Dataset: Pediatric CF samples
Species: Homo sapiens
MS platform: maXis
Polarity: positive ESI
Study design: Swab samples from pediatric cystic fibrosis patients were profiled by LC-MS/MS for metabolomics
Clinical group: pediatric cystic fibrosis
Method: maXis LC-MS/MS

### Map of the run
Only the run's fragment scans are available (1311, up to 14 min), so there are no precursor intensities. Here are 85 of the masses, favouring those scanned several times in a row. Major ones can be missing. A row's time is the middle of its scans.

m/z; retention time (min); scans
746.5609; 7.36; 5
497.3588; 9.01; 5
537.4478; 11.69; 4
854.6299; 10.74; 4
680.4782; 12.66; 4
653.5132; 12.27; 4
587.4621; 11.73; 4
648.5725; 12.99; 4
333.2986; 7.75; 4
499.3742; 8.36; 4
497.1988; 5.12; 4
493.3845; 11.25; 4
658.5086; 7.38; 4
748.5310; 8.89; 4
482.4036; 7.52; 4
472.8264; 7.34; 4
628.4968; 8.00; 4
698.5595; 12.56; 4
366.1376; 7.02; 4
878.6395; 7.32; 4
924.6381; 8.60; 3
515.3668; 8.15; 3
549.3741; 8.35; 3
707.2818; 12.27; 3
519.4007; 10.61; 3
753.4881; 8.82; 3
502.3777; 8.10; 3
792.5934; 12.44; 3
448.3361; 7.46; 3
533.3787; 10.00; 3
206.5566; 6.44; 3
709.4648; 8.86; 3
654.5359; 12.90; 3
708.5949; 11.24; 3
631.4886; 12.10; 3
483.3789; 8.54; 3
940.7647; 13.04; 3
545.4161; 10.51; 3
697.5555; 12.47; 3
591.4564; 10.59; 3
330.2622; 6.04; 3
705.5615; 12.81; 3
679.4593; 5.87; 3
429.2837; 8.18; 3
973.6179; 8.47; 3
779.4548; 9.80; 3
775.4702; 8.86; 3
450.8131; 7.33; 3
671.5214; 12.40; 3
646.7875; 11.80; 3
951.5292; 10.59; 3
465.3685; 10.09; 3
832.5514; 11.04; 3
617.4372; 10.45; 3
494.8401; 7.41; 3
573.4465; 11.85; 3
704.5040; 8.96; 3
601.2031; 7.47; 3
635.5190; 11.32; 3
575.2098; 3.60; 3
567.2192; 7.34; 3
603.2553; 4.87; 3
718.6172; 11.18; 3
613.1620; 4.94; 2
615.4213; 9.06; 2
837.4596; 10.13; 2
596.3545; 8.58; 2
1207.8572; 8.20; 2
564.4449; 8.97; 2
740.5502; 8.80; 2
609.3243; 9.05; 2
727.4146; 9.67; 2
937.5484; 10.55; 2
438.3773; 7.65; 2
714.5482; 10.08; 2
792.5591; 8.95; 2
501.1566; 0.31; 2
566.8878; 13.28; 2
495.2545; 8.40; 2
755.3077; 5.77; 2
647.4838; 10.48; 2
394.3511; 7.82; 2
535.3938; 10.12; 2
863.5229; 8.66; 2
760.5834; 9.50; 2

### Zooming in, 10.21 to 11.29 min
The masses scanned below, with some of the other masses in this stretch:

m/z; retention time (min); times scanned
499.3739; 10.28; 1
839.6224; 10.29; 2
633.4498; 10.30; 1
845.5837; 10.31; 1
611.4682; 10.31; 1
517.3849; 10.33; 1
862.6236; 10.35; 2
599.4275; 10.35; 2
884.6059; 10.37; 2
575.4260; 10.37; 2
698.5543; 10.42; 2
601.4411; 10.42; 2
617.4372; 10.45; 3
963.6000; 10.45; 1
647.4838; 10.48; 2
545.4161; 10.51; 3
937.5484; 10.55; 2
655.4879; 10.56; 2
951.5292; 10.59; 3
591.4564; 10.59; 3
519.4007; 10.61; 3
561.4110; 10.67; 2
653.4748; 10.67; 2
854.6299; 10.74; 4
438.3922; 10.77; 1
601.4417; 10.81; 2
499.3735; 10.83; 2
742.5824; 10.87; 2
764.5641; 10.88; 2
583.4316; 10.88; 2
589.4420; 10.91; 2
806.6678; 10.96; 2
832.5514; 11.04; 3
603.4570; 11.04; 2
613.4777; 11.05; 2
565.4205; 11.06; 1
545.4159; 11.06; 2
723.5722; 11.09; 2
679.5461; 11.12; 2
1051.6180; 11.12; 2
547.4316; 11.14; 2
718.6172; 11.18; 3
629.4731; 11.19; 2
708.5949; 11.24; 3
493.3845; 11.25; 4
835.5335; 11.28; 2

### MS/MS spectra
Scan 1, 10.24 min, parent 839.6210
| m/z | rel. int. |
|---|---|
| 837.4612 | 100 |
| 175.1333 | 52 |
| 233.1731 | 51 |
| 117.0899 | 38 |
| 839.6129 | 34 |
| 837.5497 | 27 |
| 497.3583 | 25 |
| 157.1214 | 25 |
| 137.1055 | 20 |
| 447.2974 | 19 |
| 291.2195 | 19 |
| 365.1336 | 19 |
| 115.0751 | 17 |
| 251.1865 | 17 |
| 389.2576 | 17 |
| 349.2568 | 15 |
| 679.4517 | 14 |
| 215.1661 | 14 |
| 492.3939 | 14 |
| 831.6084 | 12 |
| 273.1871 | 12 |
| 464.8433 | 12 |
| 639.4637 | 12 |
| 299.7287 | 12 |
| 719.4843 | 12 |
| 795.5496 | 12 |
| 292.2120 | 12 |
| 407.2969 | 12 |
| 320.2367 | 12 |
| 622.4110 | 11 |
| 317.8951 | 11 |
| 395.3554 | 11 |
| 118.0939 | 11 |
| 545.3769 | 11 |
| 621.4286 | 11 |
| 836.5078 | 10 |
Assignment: Fragments with one fitting formula: 115.0751 C6H11O2+.

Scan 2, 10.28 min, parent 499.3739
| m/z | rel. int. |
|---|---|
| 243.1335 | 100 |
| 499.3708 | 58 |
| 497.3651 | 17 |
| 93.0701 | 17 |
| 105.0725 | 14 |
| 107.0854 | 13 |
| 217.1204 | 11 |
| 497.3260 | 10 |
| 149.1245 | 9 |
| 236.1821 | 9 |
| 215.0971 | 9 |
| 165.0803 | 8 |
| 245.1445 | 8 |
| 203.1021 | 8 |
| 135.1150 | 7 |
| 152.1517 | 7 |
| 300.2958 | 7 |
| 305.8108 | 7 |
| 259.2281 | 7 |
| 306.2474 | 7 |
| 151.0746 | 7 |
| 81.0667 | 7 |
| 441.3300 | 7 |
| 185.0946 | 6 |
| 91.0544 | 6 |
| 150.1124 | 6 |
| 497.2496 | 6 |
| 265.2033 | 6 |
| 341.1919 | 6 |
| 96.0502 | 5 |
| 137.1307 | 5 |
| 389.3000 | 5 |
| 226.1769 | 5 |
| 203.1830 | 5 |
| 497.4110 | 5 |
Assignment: Fragments with one fitting formula: 150.1124 C6H16NO3+, 107.0854 C8H11+, 93.0701 C7H9+, 91.0544 C7H7+.

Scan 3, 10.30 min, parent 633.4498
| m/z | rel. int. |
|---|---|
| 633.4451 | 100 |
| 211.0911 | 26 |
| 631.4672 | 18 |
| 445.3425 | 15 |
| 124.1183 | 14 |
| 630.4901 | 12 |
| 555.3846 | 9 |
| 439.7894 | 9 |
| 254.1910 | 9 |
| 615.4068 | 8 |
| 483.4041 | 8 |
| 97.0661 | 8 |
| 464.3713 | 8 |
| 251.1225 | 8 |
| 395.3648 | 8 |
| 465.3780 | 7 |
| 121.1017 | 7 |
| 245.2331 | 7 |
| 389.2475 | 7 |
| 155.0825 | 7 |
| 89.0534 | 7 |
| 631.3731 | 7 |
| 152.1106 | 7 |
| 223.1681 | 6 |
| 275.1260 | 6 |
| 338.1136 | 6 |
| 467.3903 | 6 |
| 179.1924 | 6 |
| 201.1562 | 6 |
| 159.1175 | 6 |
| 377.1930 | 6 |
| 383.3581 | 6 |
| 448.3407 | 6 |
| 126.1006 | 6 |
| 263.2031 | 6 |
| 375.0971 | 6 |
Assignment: Tentative composition C39H62NaO5+. This ion alone may not settle the call.

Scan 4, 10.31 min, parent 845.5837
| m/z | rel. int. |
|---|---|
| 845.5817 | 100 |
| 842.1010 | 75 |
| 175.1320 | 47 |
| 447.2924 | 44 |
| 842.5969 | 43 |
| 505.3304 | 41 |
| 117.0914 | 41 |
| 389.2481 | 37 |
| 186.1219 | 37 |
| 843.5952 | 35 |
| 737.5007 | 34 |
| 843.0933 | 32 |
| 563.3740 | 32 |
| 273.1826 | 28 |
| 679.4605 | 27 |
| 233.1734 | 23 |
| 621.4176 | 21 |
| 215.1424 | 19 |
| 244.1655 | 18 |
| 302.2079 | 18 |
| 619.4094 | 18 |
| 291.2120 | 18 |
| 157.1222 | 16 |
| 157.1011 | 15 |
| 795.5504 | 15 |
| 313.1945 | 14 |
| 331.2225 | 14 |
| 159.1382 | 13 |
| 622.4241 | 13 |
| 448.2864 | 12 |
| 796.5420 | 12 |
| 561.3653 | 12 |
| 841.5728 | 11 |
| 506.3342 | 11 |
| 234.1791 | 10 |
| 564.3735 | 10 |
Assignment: Fragments with one fitting formula: 159.1382 C9H19O2+, 157.1222 C9H17O2+, 157.1011 C12H13+, 117.0914 C6H13O2+.

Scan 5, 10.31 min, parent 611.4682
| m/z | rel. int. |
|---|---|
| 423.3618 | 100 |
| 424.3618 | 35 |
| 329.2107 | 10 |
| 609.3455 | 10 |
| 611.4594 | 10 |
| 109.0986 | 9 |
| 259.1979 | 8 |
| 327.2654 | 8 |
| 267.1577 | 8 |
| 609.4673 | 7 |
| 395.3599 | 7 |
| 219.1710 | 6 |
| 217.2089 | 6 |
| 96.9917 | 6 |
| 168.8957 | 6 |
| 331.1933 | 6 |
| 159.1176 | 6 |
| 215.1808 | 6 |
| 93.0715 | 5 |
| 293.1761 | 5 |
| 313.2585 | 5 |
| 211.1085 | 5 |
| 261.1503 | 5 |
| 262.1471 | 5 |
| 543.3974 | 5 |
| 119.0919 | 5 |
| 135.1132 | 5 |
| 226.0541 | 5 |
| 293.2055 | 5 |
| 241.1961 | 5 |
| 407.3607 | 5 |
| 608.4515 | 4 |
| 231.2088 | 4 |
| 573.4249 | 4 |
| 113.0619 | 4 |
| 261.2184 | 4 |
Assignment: Tentative composition C39H63O5+. A better scan would help confirm this.
Peaks: m/z 96.9917 C4HO3+; m/z 267.1577 C15H23O4+; m/z 329.2107 C21H29O3+; m/z 423.3618 C30H47O+; m/z 611.4594 precursor

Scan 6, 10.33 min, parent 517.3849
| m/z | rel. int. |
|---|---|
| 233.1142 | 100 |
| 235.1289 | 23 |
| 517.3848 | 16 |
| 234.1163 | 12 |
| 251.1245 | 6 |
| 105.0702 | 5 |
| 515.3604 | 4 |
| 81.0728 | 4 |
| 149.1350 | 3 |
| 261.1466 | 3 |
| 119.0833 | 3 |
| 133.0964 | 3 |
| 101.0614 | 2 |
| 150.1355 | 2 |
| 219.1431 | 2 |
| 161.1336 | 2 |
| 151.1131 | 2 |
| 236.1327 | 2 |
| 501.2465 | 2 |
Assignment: Tentative composition C30H54NaO5+. This ion alone may not settle the call.
Peaks: m/z 105.0702 C8H9+; m/z 233.1142 C12H18NaO3+; m/z 235.1289 C12H20NaO3+; m/z 251.1245 C12H20NaO4+; m/z 517.3848 precursor

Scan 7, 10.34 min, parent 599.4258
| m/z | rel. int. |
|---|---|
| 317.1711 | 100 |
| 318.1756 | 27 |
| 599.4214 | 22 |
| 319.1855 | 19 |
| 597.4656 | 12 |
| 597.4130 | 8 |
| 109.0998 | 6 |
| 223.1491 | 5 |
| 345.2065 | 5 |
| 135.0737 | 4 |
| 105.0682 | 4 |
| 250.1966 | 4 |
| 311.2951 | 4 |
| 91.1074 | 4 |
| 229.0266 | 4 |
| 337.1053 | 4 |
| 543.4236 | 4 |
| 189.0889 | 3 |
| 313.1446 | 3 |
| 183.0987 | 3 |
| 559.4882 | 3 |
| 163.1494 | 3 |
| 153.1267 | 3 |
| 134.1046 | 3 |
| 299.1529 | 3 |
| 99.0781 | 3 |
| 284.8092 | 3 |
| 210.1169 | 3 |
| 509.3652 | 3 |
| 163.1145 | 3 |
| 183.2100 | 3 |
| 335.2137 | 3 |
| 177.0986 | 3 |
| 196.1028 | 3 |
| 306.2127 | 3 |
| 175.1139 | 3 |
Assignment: Tentative composition C35H60NaO6+.
Peaks: m/z 311.2951 C20H39O2+; m/z 317.1711 C17H26NaO4+; m/z 319.1855 C17H28NaO4+; m/z 345.2065 C21H29O4+; m/z 599.4214 precursor

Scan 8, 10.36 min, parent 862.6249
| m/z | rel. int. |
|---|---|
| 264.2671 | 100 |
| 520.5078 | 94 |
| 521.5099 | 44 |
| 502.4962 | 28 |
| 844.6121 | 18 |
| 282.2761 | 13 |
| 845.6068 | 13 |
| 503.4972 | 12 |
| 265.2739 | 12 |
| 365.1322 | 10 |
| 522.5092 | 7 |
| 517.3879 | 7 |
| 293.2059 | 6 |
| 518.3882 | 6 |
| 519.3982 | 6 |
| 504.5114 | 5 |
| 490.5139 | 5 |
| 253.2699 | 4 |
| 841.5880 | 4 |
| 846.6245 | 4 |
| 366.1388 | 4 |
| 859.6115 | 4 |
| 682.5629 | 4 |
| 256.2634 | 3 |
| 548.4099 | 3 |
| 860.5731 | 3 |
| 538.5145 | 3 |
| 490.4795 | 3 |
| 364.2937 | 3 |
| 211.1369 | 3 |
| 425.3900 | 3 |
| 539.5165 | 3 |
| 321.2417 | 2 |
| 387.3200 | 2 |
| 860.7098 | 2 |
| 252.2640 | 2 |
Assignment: Hex2Cer 18:1;O2/16:0, C46H87NO13, [M+H]+ (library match). Double-bond positions are not determined. Belongs to dihexosylceramide.
Peaks: m/z 256.2634 C16H34NO+; m/z 264.2671 C18H34N+; m/z 502.4962 C34H64NO+; m/z 504.5114 C34H66NO+; m/z 520.5078 C34H66NO2+; m/z 682.5629 C40H76NO7+; m/z 844.6121 C46H86NO12+ (loss of H2O)

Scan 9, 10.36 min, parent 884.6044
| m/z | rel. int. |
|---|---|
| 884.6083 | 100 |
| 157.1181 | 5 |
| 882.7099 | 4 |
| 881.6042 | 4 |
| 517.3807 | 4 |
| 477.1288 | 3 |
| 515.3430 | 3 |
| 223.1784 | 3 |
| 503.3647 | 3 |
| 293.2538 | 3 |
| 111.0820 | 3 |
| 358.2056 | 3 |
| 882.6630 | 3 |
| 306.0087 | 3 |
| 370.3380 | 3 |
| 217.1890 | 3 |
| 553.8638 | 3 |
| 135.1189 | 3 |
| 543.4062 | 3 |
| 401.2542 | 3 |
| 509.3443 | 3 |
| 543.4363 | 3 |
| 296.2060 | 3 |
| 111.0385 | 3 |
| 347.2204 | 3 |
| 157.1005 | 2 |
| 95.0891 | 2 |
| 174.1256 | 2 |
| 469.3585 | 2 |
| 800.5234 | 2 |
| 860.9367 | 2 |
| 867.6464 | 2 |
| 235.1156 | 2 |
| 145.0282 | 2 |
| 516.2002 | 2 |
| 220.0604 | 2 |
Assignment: Appears at about the same time as scan 8, and the two masses fit one molecule, C46H87NO13, as [M+H]+ there and [M+Na]+ here. So this ion is probably C46H87NNaO13+.

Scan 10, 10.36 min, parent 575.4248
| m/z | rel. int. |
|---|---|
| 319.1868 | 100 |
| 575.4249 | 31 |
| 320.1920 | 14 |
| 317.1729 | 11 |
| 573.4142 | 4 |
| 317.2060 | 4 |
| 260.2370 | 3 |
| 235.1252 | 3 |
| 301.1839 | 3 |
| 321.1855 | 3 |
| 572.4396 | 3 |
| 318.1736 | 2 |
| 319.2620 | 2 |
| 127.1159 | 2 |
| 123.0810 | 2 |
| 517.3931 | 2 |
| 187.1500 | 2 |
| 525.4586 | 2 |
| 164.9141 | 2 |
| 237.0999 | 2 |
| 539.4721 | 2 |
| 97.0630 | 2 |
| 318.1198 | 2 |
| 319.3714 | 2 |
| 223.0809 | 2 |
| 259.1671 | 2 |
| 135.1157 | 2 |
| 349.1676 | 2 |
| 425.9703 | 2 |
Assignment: Tentative composition C33H60NaO6+. A better scan would help confirm this.
Peaks: m/z 317.1729 C17H26NaO4+; m/z 319.1868 C17H28NaO4+; m/z 575.4249 precursor

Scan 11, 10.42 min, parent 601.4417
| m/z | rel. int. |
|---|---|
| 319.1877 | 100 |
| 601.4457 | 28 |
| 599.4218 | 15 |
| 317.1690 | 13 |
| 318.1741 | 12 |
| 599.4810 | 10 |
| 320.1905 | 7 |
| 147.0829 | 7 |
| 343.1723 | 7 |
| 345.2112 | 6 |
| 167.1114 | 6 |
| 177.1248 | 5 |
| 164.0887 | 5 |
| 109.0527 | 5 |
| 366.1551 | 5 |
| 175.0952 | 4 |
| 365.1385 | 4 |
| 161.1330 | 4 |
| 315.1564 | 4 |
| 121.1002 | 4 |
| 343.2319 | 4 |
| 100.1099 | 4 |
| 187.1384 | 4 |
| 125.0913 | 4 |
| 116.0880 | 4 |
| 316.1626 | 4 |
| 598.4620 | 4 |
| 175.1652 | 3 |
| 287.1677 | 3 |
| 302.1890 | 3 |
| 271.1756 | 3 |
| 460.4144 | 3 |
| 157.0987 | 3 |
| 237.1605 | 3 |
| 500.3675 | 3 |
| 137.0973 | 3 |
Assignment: Tentative composition C37H61O6+. A better scan would help confirm this.

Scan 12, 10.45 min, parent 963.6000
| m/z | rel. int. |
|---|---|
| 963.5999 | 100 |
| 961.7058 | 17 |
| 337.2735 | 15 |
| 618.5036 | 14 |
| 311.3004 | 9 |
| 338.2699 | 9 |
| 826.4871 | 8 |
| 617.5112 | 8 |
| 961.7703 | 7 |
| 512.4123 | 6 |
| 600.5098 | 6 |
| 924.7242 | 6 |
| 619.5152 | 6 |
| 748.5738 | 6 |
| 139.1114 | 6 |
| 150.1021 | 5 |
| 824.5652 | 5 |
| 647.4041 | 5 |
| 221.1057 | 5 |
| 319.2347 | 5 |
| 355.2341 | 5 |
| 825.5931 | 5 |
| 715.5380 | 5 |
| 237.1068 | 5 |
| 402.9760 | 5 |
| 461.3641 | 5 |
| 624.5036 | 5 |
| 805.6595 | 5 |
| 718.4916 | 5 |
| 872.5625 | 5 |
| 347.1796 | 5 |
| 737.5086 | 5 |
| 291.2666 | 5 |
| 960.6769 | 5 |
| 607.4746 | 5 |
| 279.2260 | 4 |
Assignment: Fragments with one fitting formula: 150.1021 C8H12N3+, 139.1114 C9H15O+.

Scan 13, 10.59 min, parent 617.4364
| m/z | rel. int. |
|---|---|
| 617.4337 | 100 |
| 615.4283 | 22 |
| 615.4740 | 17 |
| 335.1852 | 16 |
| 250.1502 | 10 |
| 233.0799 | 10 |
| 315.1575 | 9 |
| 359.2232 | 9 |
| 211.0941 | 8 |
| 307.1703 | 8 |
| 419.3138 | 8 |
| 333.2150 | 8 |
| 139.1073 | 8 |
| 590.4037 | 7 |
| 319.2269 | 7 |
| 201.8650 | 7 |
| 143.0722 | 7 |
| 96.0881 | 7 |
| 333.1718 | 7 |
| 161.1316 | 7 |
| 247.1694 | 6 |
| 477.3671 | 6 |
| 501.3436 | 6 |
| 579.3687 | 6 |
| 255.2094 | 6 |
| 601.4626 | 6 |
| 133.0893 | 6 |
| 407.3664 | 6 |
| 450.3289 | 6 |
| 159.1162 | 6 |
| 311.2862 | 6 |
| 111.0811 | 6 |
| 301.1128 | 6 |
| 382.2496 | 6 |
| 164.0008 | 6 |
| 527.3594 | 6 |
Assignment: Fragments with one fitting formula: 161.1316 C12H17+, 159.1162 C12H15+.

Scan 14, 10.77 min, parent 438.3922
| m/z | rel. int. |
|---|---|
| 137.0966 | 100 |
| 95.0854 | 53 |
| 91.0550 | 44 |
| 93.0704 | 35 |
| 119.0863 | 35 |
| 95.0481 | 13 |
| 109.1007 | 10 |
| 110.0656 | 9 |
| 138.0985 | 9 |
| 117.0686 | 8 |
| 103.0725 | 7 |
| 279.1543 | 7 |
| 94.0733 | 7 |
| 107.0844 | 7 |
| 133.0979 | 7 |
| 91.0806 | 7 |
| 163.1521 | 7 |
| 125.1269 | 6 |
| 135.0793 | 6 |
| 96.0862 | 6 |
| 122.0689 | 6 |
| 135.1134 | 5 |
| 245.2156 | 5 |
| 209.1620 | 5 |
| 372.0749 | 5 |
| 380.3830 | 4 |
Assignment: Fragments with one fitting formula: 109.1007 C8H13+, 107.0844 C8H11+, 95.0854 C7H11+, 93.0704 C7H9+.

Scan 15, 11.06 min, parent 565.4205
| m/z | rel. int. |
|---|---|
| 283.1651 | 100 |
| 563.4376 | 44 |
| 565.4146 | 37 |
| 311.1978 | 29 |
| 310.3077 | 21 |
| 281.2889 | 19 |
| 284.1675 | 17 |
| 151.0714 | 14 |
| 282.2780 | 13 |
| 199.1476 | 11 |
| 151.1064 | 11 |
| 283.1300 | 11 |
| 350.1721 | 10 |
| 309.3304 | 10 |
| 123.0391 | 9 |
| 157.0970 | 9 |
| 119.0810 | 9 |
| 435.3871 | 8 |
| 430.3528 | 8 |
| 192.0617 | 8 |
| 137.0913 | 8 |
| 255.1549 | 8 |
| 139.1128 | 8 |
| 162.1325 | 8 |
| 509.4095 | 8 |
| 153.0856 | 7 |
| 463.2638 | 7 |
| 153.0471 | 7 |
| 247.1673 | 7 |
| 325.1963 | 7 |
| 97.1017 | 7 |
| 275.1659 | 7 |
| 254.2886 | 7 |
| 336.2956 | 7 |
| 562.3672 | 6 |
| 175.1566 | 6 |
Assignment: Fragments with one fitting formula: 157.0970 C7H13N2O2+, 119.0810 C4H11N2O2+, 97.1017 C7H13+.

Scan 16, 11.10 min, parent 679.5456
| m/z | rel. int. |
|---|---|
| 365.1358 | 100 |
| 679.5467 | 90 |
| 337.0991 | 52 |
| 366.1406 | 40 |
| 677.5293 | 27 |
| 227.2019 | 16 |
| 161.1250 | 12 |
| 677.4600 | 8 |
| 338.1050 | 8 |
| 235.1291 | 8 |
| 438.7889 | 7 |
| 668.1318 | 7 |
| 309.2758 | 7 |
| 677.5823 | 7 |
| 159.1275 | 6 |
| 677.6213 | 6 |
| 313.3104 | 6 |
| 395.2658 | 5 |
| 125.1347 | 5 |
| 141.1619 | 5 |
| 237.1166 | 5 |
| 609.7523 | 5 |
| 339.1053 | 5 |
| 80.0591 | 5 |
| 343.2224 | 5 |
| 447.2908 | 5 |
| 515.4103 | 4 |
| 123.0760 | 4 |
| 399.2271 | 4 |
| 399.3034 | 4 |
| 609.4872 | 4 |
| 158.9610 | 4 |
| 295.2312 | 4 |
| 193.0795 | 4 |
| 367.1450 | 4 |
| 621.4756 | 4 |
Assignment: Formula candidates: C39H76NaO7+, score 0.15.

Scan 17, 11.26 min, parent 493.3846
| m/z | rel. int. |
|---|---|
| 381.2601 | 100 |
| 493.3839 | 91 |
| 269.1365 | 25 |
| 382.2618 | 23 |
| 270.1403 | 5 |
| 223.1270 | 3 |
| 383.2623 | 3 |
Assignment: Ion C28H54NaO5+, likely [M+Na]+ of C28H54O5; structure open.
Ranked candidates for C28H54O5 [M+Na]+: 2-ethylhexyl 6-[6-(2-ethylhexoxy)-6-oxohexoxy]hexanoate, CCCCC(CC)COC(=O)CCCCCOCCCCCC(=O)OCC(CC)CCCC: 21%; CCCCC(CC)COC(=O)CC(OCC(CC)CCCC)C(=O)OCC(CC)CCCC (in silico): 3%; not listed: 76%
Peaks: m/z 381.2601 C20H38NaO5+; m/z 493.3839 precursor

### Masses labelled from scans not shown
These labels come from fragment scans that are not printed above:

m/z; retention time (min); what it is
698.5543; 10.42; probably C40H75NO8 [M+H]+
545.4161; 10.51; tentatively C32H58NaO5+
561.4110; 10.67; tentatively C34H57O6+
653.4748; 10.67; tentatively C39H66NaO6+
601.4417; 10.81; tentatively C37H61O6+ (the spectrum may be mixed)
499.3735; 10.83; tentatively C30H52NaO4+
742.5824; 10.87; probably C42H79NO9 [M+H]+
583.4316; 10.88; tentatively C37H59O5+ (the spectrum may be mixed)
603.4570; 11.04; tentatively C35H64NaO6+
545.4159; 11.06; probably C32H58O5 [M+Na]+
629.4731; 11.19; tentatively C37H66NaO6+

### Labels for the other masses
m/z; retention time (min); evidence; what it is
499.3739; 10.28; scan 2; no label
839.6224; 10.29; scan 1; no label
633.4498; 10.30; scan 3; tentatively C39H62NaO5+
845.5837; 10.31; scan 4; no label
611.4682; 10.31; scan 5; tentatively C39H63O5+
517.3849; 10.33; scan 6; tentatively C30H54NaO5+
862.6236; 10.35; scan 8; putatively Hex2Cer 18:1;O2/16:0, C46H87NO13 [M+H]+
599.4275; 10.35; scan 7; tentatively C35H60NaO6+
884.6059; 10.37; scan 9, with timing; probably [M+Na]+ of the molecule that gives 862.6236 (putatively Hex2Cer 18:1;O2/16:0)
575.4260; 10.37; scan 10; tentatively C33H60NaO6+
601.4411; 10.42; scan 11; tentatively C37H61O6+
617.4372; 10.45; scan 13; no label
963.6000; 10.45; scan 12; no label
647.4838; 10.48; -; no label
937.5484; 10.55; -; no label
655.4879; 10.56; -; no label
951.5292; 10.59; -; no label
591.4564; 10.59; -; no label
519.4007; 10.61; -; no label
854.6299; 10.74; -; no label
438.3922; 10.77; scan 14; no label
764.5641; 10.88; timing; probably [M+Na]+ of the molecule that gives 742.5824 (C42H79NO9)
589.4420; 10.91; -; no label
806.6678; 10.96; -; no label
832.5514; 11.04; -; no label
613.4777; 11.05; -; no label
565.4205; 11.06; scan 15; no label
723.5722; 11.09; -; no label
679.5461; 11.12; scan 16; no label
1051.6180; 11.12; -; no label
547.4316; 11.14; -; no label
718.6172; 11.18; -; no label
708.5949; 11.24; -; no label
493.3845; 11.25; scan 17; probably C28H54O5 [M+Na]+
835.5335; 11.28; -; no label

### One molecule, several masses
- At 10.35 min, 2 masses probably come from one molecule, putatively Hex2Cer 18:1;O2/16:0 (C46H87NO13): 862.6236 [M+H]+ and 884.6059 [M+Na]+.
- At 10.87 min, 2 masses probably come from one molecule, C42H79NO9: 742.5824 [M+H]+ and 764.5641 [M+Na]+.